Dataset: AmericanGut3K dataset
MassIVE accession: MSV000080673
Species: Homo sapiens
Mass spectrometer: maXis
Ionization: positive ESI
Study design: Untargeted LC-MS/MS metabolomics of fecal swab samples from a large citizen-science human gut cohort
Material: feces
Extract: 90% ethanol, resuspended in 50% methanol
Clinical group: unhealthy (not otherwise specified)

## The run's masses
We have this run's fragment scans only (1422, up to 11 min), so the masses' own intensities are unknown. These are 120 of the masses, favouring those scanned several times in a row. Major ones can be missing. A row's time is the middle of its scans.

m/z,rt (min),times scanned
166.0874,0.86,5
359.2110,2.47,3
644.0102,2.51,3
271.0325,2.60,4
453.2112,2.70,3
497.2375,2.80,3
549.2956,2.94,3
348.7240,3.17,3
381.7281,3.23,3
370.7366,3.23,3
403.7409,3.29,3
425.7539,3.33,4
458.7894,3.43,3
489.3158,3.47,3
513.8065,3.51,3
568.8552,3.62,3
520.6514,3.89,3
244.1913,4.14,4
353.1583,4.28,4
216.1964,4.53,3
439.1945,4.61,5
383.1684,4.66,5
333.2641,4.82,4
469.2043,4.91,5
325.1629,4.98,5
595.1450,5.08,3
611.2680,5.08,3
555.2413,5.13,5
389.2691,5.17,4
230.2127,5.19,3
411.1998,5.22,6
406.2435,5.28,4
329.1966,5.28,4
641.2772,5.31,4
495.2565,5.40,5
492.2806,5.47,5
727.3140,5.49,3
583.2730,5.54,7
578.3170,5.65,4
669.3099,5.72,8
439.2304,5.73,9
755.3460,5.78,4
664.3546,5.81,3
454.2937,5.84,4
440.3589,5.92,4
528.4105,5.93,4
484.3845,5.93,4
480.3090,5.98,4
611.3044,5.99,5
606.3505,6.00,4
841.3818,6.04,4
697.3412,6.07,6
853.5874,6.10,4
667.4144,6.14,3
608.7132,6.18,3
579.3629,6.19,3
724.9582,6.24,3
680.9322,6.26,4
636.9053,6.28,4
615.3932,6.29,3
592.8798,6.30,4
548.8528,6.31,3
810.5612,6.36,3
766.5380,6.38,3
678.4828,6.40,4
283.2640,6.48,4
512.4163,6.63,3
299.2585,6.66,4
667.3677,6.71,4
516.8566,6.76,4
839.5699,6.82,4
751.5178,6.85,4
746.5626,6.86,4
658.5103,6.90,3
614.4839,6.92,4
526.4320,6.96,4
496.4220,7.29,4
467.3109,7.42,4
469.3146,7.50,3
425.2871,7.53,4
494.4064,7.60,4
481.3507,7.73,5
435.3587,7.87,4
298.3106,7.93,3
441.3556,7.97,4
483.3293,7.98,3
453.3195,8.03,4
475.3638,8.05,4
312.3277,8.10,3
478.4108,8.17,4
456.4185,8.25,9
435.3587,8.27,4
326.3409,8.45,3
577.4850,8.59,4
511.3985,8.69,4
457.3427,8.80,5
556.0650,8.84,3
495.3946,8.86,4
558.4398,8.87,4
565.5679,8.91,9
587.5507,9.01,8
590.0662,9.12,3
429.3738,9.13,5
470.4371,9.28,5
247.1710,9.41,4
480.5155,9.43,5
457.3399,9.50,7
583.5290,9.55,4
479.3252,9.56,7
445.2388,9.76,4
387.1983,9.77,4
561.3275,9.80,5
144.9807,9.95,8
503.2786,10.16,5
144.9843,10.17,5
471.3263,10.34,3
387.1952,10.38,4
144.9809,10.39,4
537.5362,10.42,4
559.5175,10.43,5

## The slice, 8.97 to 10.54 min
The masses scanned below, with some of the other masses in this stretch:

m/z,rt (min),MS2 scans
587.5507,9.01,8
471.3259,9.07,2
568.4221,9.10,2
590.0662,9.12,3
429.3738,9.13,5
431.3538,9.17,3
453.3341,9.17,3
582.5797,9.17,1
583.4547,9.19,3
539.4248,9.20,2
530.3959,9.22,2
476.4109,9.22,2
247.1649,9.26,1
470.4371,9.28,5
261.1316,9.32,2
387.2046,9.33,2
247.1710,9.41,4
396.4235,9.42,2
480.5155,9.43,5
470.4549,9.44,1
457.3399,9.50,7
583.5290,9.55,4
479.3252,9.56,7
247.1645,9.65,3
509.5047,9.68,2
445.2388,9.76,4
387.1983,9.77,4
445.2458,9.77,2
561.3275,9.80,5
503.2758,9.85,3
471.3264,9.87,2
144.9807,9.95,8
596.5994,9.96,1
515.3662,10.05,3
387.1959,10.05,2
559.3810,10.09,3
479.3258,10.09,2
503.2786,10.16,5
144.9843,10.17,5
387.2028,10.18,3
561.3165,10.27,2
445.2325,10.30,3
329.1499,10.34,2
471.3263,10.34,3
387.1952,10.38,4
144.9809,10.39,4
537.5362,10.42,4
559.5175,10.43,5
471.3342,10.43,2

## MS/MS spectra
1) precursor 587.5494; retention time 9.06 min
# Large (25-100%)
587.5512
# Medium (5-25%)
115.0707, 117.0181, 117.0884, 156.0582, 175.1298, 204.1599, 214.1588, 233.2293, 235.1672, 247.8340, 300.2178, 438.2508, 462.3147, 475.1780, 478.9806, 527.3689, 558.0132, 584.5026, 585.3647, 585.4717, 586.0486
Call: Ion formula probably C36H72N2NaO2+. Another ion of the same compound would help confirm this.

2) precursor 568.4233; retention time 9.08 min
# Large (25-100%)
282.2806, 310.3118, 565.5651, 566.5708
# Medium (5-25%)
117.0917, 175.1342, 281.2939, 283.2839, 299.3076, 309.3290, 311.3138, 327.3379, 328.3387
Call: Ion formula probably C32H58NO7+. This scan alone may not settle the call. Some main peaks are unassigned, so the spectrum may be mixed.

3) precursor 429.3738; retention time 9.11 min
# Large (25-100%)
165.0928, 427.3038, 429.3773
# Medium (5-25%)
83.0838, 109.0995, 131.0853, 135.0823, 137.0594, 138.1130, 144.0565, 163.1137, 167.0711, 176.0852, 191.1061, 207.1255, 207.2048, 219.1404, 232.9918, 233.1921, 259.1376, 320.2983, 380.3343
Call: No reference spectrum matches. Formula: undetermined. Small ions: 131.0853 C10H11+.

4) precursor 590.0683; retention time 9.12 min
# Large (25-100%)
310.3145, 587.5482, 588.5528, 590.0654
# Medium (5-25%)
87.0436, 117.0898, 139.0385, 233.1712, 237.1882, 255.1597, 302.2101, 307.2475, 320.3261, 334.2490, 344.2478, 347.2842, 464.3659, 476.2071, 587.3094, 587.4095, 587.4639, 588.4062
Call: Likely inorganic or metal-containing ion. This scan alone may not settle the call. (p = 0.78)

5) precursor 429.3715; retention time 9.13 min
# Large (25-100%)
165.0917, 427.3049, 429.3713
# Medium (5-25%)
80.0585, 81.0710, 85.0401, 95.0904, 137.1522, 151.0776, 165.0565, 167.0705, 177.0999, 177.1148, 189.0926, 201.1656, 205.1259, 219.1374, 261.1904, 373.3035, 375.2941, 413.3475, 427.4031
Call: Ion formula C29H49O2+; adduct and structure open. This scan alone may not settle the call.

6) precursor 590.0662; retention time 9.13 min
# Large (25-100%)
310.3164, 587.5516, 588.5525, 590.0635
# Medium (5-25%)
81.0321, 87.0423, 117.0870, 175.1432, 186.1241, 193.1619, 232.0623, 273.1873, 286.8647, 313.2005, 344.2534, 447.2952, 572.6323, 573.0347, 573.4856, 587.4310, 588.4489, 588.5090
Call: Likely inorganic or metal-containing ion. This scan alone may not settle the call. (p = 0.78)

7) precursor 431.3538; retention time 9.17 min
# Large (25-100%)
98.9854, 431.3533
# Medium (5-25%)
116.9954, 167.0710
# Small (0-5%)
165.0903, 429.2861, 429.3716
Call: Ion formula probably C28H47O3+. This scan alone may not settle the call. Some main peaks are unassigned, so the spectrum may be mixed.

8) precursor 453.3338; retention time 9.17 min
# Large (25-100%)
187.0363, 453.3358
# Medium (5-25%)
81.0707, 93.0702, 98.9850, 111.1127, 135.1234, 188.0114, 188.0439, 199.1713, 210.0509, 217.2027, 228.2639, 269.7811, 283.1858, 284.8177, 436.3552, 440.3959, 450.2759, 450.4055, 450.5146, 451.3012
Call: Ion formula probably C30H45O3+. This scan alone may not settle the call.

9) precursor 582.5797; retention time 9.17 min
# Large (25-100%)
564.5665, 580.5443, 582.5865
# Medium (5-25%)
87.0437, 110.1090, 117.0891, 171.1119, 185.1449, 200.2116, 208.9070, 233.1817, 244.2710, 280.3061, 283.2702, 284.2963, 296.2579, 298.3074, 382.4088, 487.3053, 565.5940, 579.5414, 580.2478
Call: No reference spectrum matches. Formula: undetermined. Losses from the precursor: H2O to 564.5665. Small ions: 87.0437 C4H7O2+.

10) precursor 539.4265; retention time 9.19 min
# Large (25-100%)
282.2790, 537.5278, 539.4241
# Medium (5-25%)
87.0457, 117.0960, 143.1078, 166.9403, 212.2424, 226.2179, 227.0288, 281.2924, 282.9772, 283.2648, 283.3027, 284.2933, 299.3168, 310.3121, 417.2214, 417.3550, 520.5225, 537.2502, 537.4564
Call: Ion formula probably C30H60NaO6+. Another ion of the same compound would help confirm this. Some main peaks are unassigned, so the spectrum may be mixed.

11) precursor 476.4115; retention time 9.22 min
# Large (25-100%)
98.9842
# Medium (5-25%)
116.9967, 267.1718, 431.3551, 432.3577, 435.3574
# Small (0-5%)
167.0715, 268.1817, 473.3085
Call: Ion formula probably C30H54NO3+. This scan alone may not settle the call. Some main peaks are unassigned, so the spectrum may be mixed.

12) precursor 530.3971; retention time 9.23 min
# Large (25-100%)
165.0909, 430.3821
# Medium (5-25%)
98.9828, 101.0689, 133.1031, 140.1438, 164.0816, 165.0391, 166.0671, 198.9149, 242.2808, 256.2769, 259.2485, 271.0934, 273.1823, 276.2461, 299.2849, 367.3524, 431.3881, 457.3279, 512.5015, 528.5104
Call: Ion formula probably C34H53NNaO2+. Another ion of the same compound would help confirm this. (p = 0.89).
Peak assignments:
  140.1438 = C9H18N+
  165.0909 = C10H13O2+
  273.1823 = C16H26NaO2+
  430.3821 = C29H50O2+•

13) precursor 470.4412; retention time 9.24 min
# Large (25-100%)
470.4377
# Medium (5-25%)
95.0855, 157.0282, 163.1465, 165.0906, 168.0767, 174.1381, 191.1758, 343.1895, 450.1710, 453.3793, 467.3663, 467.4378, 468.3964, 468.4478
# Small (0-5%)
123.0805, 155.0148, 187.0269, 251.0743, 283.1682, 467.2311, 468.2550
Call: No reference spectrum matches. Formula: undetermined. Small ions: 123.0805 C8H11O+, 95.0855 C7H11+.

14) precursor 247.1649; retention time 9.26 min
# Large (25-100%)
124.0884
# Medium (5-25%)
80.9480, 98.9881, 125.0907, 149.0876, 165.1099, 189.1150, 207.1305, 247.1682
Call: Ion formula probably C12H19N6+. This scan alone may not settle the call.

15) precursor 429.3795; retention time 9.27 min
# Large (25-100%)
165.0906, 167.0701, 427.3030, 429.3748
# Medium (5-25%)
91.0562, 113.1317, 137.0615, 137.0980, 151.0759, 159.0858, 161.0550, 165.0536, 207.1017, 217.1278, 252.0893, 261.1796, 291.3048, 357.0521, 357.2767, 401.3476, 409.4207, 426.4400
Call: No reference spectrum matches. Formula: undetermined. Small ions: 151.0759 C9H11O2+, 113.1317 C8H17+.

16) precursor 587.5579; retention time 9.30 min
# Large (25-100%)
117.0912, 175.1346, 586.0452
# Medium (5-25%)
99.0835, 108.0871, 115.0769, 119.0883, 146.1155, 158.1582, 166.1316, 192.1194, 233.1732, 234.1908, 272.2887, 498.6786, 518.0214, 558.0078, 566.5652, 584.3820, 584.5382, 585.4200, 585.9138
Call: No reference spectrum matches. Formula: undetermined. Small ions: 117.0912 C6H13O2+.

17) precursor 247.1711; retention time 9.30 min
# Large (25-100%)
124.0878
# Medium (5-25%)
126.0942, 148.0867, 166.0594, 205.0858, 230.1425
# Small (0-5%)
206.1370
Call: The ion at 124.0878 would be the monomer if this is a proton-bound dimer. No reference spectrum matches. Formula candidates: C13H27O2S+, score 0.18.

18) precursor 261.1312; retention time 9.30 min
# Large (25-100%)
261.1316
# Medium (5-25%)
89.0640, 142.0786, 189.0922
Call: Ion formula probably C10H22NaO6+.

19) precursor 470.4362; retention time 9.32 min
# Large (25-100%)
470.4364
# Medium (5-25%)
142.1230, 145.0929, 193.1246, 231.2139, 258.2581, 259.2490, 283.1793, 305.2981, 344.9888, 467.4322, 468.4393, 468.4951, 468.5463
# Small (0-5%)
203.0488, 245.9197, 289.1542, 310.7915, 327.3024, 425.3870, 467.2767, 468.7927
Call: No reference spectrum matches. Formula: undetermined. Small ions: 142.1230 C8H16NO+.

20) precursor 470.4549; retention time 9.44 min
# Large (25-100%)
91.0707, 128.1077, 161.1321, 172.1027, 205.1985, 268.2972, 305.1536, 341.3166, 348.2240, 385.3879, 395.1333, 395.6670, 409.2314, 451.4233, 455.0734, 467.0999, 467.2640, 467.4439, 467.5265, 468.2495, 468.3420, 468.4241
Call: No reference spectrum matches. Formula: undetermined. Small ions: 161.1321 C12H17+, 128.1077 C7H14NO+.

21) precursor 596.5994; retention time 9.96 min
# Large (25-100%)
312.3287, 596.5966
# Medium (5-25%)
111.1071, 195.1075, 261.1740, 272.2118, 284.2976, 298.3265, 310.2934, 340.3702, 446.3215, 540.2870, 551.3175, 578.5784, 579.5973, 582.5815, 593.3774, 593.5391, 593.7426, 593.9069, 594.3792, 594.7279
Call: Ion formula C38H78NO3+; adduct and structure open. This scan alone may not settle the call.

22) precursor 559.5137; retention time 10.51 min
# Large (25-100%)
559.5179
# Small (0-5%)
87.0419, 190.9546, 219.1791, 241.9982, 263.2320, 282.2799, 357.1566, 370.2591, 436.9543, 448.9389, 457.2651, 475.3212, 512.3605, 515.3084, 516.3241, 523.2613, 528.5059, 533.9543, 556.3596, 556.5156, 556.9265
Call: Ion formula probably C34H68N2NaO2+. Another ion of the same compound would help confirm this.

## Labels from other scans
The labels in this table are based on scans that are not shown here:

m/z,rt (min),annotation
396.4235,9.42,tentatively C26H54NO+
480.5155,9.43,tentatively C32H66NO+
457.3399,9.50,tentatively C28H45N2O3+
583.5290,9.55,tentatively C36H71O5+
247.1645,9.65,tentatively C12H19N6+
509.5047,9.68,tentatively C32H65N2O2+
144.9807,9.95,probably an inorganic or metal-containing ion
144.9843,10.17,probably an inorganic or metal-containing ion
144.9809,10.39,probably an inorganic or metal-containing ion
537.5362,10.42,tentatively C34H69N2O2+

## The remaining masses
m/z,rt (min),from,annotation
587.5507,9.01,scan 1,tentatively C36H72N2NaO2+
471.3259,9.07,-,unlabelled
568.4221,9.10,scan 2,tentatively C32H58NO7+ (the spectrum may be mixed)
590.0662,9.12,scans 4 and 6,probably an inorganic or metal-containing ion
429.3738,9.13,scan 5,probably C29H49O2+
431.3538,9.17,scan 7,tentatively C28H47O3+ (the spectrum may be mixed)
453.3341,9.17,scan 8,tentatively C30H45O3+
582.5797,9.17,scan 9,unlabelled
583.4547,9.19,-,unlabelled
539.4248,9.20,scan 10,tentatively C30H60NaO6+ (the spectrum may be mixed)
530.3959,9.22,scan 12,tentatively C34H53NNaO2+
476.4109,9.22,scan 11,tentatively C30H54NO3+ (the spectrum may be mixed)
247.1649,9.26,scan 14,tentatively C12H19N6+
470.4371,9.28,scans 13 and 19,unlabelled
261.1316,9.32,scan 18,tentatively C10H22NaO6+
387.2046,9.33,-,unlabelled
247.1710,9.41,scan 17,unlabelled
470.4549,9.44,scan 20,unlabelled
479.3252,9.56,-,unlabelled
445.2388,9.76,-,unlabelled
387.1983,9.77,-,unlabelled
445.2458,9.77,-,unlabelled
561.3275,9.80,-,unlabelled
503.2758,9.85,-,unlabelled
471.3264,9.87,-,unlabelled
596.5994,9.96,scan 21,probably C38H78NO3+
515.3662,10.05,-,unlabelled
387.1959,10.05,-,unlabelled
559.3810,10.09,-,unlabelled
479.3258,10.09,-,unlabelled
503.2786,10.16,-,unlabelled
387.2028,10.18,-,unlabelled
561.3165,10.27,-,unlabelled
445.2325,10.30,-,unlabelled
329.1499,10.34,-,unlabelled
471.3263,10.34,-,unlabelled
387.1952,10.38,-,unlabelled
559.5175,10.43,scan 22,tentatively C34H68N2NaO2+
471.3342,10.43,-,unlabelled